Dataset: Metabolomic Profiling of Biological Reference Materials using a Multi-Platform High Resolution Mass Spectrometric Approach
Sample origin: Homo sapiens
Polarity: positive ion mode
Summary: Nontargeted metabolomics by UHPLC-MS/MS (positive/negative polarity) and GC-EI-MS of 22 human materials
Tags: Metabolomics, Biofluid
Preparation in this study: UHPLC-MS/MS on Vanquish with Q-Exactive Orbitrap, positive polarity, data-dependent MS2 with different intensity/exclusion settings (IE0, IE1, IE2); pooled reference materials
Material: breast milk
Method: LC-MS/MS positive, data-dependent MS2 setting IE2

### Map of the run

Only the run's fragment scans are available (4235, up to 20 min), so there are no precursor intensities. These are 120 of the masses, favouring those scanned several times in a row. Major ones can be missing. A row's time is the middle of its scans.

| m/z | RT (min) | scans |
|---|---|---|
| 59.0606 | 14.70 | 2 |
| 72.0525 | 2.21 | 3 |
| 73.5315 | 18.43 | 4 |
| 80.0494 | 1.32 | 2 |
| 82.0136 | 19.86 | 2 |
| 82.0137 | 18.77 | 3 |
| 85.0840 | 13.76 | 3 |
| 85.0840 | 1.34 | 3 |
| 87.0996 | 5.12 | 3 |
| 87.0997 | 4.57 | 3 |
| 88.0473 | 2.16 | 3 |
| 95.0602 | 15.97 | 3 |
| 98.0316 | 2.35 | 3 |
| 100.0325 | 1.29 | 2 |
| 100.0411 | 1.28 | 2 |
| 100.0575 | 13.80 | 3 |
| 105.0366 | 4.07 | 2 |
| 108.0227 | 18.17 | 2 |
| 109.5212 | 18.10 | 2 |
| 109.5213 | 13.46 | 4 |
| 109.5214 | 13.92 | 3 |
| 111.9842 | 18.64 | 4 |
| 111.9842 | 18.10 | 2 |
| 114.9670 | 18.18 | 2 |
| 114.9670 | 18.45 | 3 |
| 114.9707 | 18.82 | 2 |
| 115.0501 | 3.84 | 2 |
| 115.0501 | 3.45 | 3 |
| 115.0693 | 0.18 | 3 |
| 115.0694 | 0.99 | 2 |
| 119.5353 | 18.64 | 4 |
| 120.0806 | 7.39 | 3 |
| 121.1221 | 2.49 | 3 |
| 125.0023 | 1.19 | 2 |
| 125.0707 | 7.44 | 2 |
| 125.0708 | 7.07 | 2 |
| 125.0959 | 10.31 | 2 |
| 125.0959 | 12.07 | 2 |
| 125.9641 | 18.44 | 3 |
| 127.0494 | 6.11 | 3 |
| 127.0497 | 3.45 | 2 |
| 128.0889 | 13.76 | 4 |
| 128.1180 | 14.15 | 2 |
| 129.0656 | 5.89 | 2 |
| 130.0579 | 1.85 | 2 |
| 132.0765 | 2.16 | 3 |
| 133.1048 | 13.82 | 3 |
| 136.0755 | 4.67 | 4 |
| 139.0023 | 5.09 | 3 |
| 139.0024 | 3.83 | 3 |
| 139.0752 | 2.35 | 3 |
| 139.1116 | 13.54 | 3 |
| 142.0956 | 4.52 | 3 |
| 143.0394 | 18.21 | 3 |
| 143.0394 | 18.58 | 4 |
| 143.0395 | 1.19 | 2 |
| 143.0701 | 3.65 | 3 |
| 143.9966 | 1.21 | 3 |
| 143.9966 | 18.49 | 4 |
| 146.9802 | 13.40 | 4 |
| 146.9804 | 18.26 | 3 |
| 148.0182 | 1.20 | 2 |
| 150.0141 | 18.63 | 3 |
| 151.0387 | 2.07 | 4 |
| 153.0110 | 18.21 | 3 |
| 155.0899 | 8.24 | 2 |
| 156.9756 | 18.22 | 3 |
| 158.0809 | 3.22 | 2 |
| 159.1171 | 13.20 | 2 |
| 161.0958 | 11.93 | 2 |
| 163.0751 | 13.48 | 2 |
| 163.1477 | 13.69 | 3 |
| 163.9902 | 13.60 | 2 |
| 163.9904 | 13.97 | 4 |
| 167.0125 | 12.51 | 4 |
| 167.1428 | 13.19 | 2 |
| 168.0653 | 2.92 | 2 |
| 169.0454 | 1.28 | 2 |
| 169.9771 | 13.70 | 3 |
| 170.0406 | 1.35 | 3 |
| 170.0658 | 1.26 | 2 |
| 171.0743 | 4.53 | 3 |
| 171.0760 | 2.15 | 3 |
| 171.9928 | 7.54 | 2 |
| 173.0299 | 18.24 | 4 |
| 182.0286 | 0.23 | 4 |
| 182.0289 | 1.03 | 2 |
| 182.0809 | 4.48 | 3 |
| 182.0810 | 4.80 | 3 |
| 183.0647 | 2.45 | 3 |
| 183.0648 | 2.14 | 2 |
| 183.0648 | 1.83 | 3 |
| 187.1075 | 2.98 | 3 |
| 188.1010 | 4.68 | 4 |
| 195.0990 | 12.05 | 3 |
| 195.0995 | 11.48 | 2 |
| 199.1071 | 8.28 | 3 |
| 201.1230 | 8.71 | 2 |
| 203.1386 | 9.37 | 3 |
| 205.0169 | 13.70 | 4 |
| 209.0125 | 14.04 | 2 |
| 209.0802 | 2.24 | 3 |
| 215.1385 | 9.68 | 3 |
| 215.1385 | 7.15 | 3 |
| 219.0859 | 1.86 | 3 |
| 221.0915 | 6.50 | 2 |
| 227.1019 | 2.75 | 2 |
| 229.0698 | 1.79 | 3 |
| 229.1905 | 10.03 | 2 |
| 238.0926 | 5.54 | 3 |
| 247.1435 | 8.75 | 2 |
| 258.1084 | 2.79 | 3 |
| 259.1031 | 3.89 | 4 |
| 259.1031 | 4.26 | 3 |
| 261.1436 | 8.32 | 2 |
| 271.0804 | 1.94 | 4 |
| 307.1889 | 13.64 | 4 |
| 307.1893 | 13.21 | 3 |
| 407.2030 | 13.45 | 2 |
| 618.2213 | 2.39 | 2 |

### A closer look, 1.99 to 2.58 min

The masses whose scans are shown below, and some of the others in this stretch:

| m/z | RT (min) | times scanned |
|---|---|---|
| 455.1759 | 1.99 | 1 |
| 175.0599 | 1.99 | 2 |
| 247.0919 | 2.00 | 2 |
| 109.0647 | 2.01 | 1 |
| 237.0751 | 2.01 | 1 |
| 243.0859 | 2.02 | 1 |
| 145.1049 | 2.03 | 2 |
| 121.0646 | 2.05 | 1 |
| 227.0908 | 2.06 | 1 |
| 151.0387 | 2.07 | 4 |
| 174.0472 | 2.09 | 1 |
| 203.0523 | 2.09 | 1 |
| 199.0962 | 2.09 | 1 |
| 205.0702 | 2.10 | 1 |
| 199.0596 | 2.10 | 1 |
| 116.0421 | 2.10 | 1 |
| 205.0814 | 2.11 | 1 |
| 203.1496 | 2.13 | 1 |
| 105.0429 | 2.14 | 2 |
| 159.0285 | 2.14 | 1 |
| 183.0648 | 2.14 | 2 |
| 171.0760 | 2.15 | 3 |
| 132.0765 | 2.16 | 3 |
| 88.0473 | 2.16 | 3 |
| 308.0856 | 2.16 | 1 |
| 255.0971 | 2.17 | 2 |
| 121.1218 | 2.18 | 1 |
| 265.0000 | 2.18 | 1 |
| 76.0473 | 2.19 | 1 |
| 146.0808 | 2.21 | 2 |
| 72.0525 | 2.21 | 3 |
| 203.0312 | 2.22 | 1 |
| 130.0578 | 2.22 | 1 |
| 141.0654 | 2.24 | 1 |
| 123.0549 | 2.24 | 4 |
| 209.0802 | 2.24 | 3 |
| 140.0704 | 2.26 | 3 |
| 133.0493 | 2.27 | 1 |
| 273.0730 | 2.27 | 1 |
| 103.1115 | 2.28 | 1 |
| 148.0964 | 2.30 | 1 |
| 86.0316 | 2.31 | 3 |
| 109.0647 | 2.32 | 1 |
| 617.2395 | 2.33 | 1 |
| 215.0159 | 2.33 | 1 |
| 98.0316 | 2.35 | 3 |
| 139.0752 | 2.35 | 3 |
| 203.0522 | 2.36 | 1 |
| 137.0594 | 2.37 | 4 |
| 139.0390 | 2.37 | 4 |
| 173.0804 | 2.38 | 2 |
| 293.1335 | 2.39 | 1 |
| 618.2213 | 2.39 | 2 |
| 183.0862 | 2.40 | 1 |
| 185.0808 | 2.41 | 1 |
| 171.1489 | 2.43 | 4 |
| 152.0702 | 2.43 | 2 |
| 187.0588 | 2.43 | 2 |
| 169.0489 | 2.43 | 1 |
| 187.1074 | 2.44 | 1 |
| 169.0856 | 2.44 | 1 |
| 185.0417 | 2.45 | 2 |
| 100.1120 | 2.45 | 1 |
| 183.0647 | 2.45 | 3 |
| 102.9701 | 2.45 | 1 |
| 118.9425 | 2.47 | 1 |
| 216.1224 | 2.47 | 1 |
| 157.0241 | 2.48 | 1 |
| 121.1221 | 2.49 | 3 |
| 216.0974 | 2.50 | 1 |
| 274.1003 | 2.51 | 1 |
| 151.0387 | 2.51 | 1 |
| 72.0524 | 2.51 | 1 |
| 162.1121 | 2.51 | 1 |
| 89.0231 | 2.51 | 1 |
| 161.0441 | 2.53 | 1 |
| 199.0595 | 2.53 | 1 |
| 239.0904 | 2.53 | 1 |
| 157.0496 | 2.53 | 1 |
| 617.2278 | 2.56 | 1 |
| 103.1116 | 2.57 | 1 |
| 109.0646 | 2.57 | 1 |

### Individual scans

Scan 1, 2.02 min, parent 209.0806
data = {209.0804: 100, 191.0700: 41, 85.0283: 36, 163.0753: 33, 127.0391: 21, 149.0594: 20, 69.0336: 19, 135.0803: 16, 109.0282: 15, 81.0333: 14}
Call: The ion is C11H13O4+.
Fragment ions: 69.0336 C4H5O+; 81.0333 C5H5O+; 85.0283 C4H5O2+; 109.0282 C6H5O2+; 127.0391 C6H7O3+ loss of C5H6O; 135.0803 C9H11O+ loss of C2H2O3; 149.0594 C9H9O2+ loss of C2H4O2; 163.0753 C10H11O2+ loss of CH2O2; 191.0700 C11H11O3+ loss of H2O; 209.0804 C11H13O4+ (precursor)

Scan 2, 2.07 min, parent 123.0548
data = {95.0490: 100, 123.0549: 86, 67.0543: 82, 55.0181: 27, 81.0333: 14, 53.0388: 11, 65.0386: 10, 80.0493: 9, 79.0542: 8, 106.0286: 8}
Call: The ion is C6H7N2O+.
Fragment ions: 53.0388 C4H5+ loss of C2H2N2O; 55.0181 C3H3O+ loss of C3H4N2; 65.0386 C5H5+ loss of CH2N2O; 67.0543 C5H7+ loss of CN2O; 80.0493 C5H6N+ loss of HNCO; 81.0333 C5H5O+ loss of CH2N2; 106.0286 C6H4NO+ loss of NH3; 123.0549 C6H7N2O+ (precursor)

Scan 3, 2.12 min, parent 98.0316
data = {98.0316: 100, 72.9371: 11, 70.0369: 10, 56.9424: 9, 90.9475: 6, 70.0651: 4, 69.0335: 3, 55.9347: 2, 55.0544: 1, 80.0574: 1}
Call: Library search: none. No confident formula. Neutral losses: CO to 70.0369.

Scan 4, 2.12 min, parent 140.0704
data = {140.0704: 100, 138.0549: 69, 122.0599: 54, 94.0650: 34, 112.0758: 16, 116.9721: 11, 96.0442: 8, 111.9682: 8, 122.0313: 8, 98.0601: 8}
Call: The ion is C7H10NO2+.
Fragment ions: 94.0650 C6H8N+ loss of CH2O2; 96.0442 C5H6NO+ loss of C2H4O; 98.0601 C5H8NO+ loss of C2H2O; 112.0758 C6H10NO+ loss of CO; 122.0599 C7H8NO+ loss of H2O; 140.0704 C7H10NO2+ (precursor)

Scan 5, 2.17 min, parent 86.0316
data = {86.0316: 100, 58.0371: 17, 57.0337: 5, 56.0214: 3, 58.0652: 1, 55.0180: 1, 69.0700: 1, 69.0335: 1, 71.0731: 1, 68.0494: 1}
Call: The ion is C4H5O2+. What was isolated is the M+1 isotope of that ion.

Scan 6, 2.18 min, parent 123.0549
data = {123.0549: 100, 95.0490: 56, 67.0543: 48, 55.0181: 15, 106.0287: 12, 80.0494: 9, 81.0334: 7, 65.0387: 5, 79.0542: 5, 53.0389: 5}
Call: The ion is C6H7N2O+.
Fragment ions: 53.0389 C4H5+ loss of C2H2N2O; 55.0181 C3H3O+ loss of C3H4N2; 65.0387 C5H5+ loss of CH2N2O; 67.0543 C5H7+ loss of CN2O; 80.0494 C5H6N+ loss of HNCO; 81.0334 C5H5O+ loss of CH2N2; 106.0287 C6H4NO+ loss of NH3; 123.0549 C6H7N2O+ (precursor)

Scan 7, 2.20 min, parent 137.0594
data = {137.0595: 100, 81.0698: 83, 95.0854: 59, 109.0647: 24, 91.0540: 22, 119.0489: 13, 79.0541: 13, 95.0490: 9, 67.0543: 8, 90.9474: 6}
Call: Ion C8H9O2+, likely [M+H]+ of C8H8O2; structure open.
Fragment ions: 67.0543 C5H7+ loss of C3H2O2; 79.0541 C6H7+ loss of C2H2O2; 81.0698 C6H9+ loss of C2O2; 91.0540 C7H7+ loss of CH2O2; 95.0490 C6H7O+ loss of C2H2O; 109.0647 C7H9O+ loss of CO; 119.0489 C8H7O+ loss of H2O; 137.0595 C8H9O2+ (precursor)

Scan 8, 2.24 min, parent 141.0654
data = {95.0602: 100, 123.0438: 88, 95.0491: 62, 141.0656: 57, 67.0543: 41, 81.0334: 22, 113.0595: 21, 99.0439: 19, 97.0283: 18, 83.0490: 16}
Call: Ion C6H9N2O2+, likely [M+H]+ of C6H8N2O2; structure open.
Candidates for C6H8N2O2 [M+H]+, with the chance of each: Methylimidazoleacetic acid, Cn1cnc(CC(=O)O)c1 (46%); none of these (54%)
Fragment ions: 67.0543 C5H7+ loss of CH2N2O2; 81.0334 C5H5O+ loss of CH4N2O; 83.0490 C5H7O+ loss of CH2N2O; 95.0602 C5H7N2+ loss of CH2O2; 97.0283 C5H5O2+ loss of CH4N2; 99.0439 C5H7O2+ loss of CH2N2; 141.0656 C6H9N2O2+ (precursor)

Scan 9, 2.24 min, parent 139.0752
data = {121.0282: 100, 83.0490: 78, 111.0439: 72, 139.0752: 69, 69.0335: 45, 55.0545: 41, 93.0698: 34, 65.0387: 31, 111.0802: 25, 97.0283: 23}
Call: The ion is C8H11O2+.
Fragment ions: 55.0545 C4H7+ loss of C4H4O2; 65.0387 C5H5+ loss of C3H6O2; 69.0335 C4H5O+ loss of C4H6O; 83.0490 C5H7O+ loss of C3H4O; 93.0698 C7H9+ loss of CH2O2; 97.0283 C5H5O2+ loss of C3H6; 111.0439 C6H7O2+ loss of C2H4; 111.0802 C7H11O+ loss of CO; 139.0752 C8H11O2+ (precursor)

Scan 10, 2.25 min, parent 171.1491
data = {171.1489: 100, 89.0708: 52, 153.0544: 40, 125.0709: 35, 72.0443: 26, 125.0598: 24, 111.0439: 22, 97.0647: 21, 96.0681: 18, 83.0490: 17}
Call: Ion formula probably C9H19N2O+.

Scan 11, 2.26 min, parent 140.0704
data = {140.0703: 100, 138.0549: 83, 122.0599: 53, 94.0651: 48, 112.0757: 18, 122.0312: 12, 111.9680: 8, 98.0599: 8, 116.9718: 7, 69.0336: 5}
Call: The ion is C7H10NO2+.
Fragment ions: 69.0336 C4H5O+ loss of C3H5NO; 94.0651 C6H8N+ loss of CH2O2; 98.0599 C5H8NO+ loss of C2H2O; 112.0757 C6H10NO+ loss of CO; 122.0599 C7H8NO+ loss of H2O; 140.0703 C7H10NO2+ (precursor)

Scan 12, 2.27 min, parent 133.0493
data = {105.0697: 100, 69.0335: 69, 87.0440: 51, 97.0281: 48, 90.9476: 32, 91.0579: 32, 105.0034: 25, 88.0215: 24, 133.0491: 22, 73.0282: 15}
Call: Ion C5H9O4+, likely [M+H]+ of C5H8O4; structure open.

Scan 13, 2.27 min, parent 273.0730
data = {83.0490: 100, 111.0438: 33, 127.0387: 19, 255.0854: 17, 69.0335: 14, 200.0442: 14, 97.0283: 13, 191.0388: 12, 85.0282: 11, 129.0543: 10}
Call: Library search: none. Formula candidates: C8H18O8P+ 0.76; C13H14NaO5+ 0.11. The first would be C8H17O8P as [M+H]+. Under C8H18O8P+: peaks explained: 129.0543 C6H9O3+, 127.0387 C6H7O3+, 111.0438 C6H7O2+, 97.0283 C5H5O2+, 85.0282 C4H5O2+, 83.0490 C5H7O+, 69.0335 C4H5O+.

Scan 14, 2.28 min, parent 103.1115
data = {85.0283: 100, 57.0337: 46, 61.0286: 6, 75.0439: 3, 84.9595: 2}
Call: Ion C6H15O+, likely [M+H]+ of C6H14O; structure open. Much of the strong signal is not assigned to this ion.

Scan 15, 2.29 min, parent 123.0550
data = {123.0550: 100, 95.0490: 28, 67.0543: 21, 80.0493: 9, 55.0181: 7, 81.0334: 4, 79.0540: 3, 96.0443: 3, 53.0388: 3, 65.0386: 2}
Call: The ion is C6H7N2O+.
Fragment ions: 53.0388 C4H5+ loss of C2H2N2O; 55.0181 C3H3O+ loss of C3H4N2; 65.0386 C5H5+ loss of CH2N2O; 67.0543 C5H7+ loss of CN2O; 80.0493 C5H6N+ loss of HNCO; 81.0334 C5H5O+ loss of CH2N2; 96.0443 C5H6NO+ loss of HCN; 123.0550 C6H7N2O+ (precursor)

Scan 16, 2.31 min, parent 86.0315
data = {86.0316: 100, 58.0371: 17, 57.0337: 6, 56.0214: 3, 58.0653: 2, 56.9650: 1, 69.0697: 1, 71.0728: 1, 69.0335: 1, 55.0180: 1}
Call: The ion is C4H5O2+. What was isolated is the M+1 isotope of that ion.

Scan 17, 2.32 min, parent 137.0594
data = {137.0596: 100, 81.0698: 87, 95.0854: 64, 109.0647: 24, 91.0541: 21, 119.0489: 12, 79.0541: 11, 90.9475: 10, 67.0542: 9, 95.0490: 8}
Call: Ion C8H9O2+, likely [M+H]+ of C8H8O2; structure open.
Fragment ions: 67.0542 C5H7+ loss of C3H2O2; 79.0541 C6H7+ loss of C2H2O2; 81.0698 C6H9+ loss of C2O2; 91.0541 C7H7+ loss of CH2O2; 95.0490 C6H7O+ loss of C2H2O; 109.0647 C7H9O+ loss of CO; 119.0489 C8H7O+ loss of H2O; 137.0596 C8H9O2+ (precursor)

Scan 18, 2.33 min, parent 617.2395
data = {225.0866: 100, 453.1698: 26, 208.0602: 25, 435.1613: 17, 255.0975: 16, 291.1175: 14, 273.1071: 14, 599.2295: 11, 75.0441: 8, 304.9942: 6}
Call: Ion C23H41N2O17+, likely [M+H]+ of C23H40N2O17; structure open.
Fragment ions: 75.0441 C3H7O2+; 208.0602 C10H10NO4+; 225.0866 C10H13N2O4+; 255.0975 C11H15N2O5+; 273.1071 C11H17N2O6+; 435.1613 C17H27N2O11+; 453.1698 C17H29N2O12+; 599.2295 C23H39N2O16+ loss of H2O

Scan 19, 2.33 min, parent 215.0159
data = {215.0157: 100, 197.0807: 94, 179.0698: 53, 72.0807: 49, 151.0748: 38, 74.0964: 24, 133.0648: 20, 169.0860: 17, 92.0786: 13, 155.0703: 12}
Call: Ion formula probably C6H8NaO7+. This ion alone may not settle the call. Much of the strong signal is not assigned to this ion.

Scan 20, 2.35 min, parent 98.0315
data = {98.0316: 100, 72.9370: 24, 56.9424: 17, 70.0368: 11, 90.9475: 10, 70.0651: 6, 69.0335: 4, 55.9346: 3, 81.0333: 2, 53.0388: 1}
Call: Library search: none. No confident formula. Neutral losses: CO to 70.0368.

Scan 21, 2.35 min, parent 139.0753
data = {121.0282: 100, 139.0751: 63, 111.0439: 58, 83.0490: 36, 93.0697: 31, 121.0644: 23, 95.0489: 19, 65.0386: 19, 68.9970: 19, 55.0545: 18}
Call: The ion is C8H11O2+.
Fragment ions: 55.0545 C4H7+ loss of C4H4O2; 65.0386 C5H5+ loss of C3H6O2; 68.9970 C3HO2+ loss of C5H10; 83.0490 C5H7O+ loss of C3H4O; 93.0697 C7H9+ loss of CH2O2; 95.0489 C6H7O+ loss of C2H4O; 111.0439 C6H7O2+ loss of C2H4; 121.0644 C8H9O+ loss of H2O; 139.0751 C8H11O2+ (precursor)

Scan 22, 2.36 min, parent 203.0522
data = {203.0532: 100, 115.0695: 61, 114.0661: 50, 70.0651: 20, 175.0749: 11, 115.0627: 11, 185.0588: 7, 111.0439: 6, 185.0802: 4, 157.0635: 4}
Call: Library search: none. No confident formula.

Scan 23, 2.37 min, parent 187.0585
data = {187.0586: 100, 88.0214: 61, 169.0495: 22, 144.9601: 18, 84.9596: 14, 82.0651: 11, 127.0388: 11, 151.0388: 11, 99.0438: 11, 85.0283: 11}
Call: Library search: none. No confident formula. Neutral losses: C2H4O2 to 127.0388. Fragments with one fitting formula: 169.0495 C8H9O4+, 127.0388 C6H7O3+, 99.0438 C5H7O2+, 85.0283 C4H5O2+, 82.0651 C5H8N+.

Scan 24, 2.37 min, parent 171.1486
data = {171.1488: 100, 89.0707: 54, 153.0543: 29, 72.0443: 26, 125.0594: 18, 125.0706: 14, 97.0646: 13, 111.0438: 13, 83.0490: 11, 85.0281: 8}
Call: Tentatively 3-Cyclohexyl-1,1-dimethylurea, CN(C)C(=O)NC1CCCCC1 or a related isomer (C9H18N2O, [M+H]+).
Candidates for C9H18N2O [M+H]+, with the chance of each: 3-Cyclohexyl-1,1-dimethylurea, CN(C)C(=O)NC1CCCCC1 (19%); none of these (81%)
Fragment ions: 72.0443 C3H6NO+ loss of C6H13N; 83.0490 C5H7O+ loss of C4H12N2; 89.0707 C3H9N2O+ loss of C6H10; 97.0646 C6H9O+ loss of C3H10N2; 171.1488 C9H19N2O+ (precursor)

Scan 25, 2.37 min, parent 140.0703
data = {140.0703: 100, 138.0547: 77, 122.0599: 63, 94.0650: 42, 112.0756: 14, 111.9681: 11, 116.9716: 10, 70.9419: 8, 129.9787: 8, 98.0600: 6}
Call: The ion is C7H10NO2+.
Fragment ions: 94.0650 C6H8N+ loss of CH2O2; 98.0600 C5H8NO+ loss of C2H2O; 112.0756 C6H10NO+ loss of CO; 122.0599 C7H8NO+ loss of H2O; 140.0703 C7H10NO2+ (precursor)

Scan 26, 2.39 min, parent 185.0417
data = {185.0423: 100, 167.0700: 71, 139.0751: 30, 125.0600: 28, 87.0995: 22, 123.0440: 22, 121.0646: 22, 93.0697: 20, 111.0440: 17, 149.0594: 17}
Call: Ion formula probably C6H10NaO5+.

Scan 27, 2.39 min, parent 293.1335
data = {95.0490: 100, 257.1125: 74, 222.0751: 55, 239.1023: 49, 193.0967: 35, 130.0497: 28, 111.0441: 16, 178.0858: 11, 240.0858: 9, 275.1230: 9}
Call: Ion C11H21N2O7+, likely [M+H]+ of C11H20N2O7; structure open.
Fragment ions: 95.0490 C6H7O+; 111.0441 C6H7O2+; 130.0497 C5H8NO3+; 178.0858 C10H12NO2+; 193.0967 C10H13N2O2+; 222.0751 C11H12NO4+; 239.1023 C11H15N2O4+ loss of 3 H2O; 240.0858 C11H14NO5+ loss of 2 H2O + NH3; 257.1125 C11H17N2O5+ loss of 2 H2O; 275.1230 C11H19N2O6+ loss of H2O

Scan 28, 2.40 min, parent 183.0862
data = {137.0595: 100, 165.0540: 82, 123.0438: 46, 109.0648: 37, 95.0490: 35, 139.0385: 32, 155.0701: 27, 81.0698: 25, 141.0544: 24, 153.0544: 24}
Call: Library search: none. No confident formula.

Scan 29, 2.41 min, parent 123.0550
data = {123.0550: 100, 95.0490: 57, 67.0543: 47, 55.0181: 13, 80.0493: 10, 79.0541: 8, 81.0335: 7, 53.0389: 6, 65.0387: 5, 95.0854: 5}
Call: The ion is C6H7N2O+. Class: Pyridines and derivatives.
Fragment ions: 53.0389 C4H5+ loss of C2H2N2O; 55.0181 C3H3O+ loss of C3H4N2; 65.0387 C5H5+ loss of CH2N2O; 67.0543 C5H7+ loss of CN2O; 80.0493 C5H6N+ loss of HNCO; 81.0335 C5H5O+ loss of CH2N2; 123.0550 C6H7N2O+ (precursor)

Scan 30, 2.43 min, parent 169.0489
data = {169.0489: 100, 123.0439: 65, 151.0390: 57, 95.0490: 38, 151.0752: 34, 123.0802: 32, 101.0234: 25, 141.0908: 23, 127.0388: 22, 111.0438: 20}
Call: The ion is C8H9O4+.
Fragment ions: 95.0490 C6H7O+ loss of C2H2O3; 101.0234 C4H5O3+ loss of C4H4O; 111.0438 C6H7O2+ loss of C2H2O2; 123.0439 C7H7O2+ loss of CH2O2; 127.0388 C6H7O3+ loss of C2H2O; 151.0390 C8H7O3+ loss of H2O; 169.0489 C8H9O4+ (precursor)

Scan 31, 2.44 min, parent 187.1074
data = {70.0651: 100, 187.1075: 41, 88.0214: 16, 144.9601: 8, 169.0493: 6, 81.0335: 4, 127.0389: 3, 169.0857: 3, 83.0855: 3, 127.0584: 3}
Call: Ion C8H15N2O3+, likely [M+H]+ of C8H14N2O3; structure open.
Candidates for C8H14N2O3 [M+H]+, with the chance of each: H-pro-ala-oh, CC(NC(=O)C1CCCN1)C(=O)O (41%); none of these (59%)
Fragment ions: 70.0651 C4H8N+; 187.1075 C8H15N2O3+ (precursor)

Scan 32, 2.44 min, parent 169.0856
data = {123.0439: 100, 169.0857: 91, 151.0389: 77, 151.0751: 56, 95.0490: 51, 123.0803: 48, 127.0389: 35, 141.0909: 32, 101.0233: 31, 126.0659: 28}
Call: The ion is C9H13O3+.
Fragment ions: 95.0490 C6H7O+ loss of C3H6O2; 101.0233 C4H5O3+ loss of C5H8; 123.0439 C7H7O2+ loss of C2H6O; 123.0803 C8H11O+ loss of CH2O2; 127.0389 C6H7O3+ loss of C3H6; 141.0909 C8H13O2+ loss of CO; 151.0751 C9H11O2+ loss of H2O; 169.0857 C9H13O3+ (precursor)

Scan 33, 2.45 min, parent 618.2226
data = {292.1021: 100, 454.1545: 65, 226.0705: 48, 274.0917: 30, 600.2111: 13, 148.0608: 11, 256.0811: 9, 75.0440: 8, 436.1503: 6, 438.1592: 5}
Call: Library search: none. No confident formula. Neutral losses: H2O to 600.2111. Fragments with one fitting formula: 75.0440 C3H7O2+.

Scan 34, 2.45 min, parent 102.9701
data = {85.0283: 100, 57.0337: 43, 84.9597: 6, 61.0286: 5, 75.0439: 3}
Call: Likely inorganic or metal-containing ion. A better scan would help confirm this.

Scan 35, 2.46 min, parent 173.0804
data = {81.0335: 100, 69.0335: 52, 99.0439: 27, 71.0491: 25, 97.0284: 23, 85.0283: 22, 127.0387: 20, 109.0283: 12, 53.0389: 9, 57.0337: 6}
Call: The ion is C8H13O4+.
Fragment ions: 53.0389 C4H5+; 57.0337 C3H5O+; 69.0335 C4H5O+; 71.0491 C4H7O+; 81.0335 C5H5O+ loss of C3H8O3; 85.0283 C4H5O2+ loss of C4H8O2; 97.0284 C5H5O2+ loss of C3H8O2; 99.0439 C5H7O2+ loss of C3H6O2; 109.0283 C6H5O2+; 127.0387 C6H7O3+ loss of C2H6O

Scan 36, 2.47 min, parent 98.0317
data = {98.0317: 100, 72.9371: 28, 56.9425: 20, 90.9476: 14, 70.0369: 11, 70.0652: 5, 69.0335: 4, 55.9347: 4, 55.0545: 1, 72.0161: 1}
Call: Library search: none. No confident formula. Neutral losses: CO to 70.0369.

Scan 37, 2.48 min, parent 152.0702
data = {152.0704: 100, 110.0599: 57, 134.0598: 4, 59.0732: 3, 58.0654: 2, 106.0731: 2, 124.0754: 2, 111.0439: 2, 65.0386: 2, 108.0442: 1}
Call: The ion is C8H10NO2+.
Fragment ions: 110.0599 C6H8NO+ loss of C2H2O; 134.0598 C8H8NO+ loss of H2O; 152.0704 C8H10NO2+ (precursor)

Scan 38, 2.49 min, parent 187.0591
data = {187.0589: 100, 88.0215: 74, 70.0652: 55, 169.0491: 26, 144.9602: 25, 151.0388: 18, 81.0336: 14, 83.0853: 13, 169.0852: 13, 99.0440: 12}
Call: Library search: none. No confident formula. Neutral losses: H2O to 169.0491, 2 H2O to 151.0388. Fragments with one fitting formula: 99.0440 C5H7O2+, 83.0853 C6H11+, 81.0336 C5H5O+.

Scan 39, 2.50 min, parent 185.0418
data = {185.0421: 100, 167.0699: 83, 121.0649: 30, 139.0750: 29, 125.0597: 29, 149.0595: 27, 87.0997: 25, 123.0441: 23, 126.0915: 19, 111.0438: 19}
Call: Ion formula probably C6H10NaO5+.

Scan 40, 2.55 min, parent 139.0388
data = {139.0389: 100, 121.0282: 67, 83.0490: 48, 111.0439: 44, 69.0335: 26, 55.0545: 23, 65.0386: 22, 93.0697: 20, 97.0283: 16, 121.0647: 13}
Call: The ion is C7H7O3+.
Fragment ions: 55.0545 C4H7+ loss of C3O3; 65.0386 C5H5+ loss of C2H2O3; 69.0335 C4H5O+ loss of C3H2O2; 83.0490 C5H7O+ loss of C2O2; 97.0283 C5H5O2+ loss of C2H2O; 111.0439 C6H7O2+ loss of CO; 121.0282 C7H5O2+ loss of H2O; 139.0389 C7H7O3+ (precursor)

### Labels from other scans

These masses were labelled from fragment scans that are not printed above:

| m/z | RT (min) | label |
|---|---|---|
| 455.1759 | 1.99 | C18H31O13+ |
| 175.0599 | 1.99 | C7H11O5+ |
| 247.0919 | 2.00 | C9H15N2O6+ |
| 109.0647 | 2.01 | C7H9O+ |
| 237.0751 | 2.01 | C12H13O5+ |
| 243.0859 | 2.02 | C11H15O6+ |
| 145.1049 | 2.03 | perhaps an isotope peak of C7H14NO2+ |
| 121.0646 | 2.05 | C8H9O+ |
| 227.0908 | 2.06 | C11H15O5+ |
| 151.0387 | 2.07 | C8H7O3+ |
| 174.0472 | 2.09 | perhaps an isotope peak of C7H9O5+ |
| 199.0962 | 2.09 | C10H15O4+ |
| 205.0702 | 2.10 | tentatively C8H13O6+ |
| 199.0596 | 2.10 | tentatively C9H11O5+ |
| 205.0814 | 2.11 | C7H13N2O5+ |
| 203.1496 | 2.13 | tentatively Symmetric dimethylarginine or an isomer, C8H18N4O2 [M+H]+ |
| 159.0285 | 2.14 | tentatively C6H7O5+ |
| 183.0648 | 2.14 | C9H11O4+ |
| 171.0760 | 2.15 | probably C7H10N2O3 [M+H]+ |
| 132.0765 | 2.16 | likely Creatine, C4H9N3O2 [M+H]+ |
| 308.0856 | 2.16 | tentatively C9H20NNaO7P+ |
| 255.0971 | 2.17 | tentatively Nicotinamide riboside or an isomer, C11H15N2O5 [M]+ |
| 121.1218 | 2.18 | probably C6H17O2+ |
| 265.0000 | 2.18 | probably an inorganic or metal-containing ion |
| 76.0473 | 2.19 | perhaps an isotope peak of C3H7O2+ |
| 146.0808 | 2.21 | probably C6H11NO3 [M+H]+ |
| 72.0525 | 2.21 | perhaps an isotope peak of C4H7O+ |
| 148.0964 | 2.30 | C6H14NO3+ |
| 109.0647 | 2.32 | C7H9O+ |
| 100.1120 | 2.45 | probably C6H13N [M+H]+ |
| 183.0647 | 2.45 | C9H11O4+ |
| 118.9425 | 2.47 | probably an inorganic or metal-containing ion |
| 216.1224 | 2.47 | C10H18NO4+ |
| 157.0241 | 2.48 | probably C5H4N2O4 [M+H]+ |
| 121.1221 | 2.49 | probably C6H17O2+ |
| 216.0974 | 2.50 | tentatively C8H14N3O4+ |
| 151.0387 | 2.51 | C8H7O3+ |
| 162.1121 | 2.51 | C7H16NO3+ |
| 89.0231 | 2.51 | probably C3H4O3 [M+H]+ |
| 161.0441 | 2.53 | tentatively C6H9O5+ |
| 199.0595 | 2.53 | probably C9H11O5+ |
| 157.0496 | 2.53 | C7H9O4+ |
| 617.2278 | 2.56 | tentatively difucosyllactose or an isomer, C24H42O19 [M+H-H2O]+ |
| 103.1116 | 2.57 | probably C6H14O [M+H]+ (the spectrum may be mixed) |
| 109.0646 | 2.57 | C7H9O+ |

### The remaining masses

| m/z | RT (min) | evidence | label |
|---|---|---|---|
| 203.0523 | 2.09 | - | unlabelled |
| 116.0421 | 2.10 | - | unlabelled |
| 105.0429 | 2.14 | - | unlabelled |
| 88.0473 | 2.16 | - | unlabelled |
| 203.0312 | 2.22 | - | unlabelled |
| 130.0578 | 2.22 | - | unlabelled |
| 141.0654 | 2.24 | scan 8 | probably C6H8N2O2 [M+H]+ |
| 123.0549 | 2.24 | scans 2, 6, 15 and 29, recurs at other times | C6H7N2O+ (perhaps background, or a peak's tail) |
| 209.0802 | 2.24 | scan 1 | C11H13O4+ |
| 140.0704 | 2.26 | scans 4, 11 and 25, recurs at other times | C7H10NO2+ (perhaps background, or a peak's tail) |
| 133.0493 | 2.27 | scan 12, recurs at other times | probably C5H8O4 [M+H]+ (perhaps background, or a peak's tail) |
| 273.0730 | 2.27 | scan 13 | unlabelled |
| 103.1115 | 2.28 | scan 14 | probably C6H14O [M+H]+ (the spectrum may be mixed) |
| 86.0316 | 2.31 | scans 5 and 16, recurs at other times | perhaps an isotope peak of C4H5O2+ (perhaps background, or a peak's tail) |
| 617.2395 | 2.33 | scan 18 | probably C23H40N2O17 [M+H]+ |
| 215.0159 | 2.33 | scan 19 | tentatively C6H8NaO7+ (the spectrum may be mixed) |
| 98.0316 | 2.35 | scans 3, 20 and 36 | unlabelled |
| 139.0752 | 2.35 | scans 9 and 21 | C8H11O2+ |
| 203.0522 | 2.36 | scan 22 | unlabelled |
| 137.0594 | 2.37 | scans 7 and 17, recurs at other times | probably C8H8O2 [M+H]+ (perhaps background, or a peak's tail) |
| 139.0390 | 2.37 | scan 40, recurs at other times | C7H7O3+ (perhaps background, or a peak's tail) |
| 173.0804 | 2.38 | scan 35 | C8H13O4+ |
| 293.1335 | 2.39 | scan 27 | probably C11H20N2O7 [M+H]+ |
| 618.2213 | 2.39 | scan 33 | unlabelled |
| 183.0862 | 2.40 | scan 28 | unlabelled |
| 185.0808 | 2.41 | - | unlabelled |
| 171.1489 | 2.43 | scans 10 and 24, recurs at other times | tentatively 3-Cyclohexyl-1,1-dimethylurea or an isomer, C9H18N2O [M+H]+ (perhaps background, or a peak's tail) |
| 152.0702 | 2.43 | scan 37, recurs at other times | C8H10NO2+ (perhaps background, or a peak's tail) |
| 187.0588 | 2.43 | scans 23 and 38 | unlabelled |
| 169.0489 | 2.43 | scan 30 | C8H9O4+ |
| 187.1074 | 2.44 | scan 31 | probably C8H14N2O3 [M+H]+ |
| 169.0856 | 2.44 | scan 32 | C9H13O3+ |
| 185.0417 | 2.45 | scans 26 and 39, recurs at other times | tentatively C6H10NaO5+ (perhaps background, or a peak's tail) |
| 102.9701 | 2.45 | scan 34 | probably an inorganic or metal-containing ion |
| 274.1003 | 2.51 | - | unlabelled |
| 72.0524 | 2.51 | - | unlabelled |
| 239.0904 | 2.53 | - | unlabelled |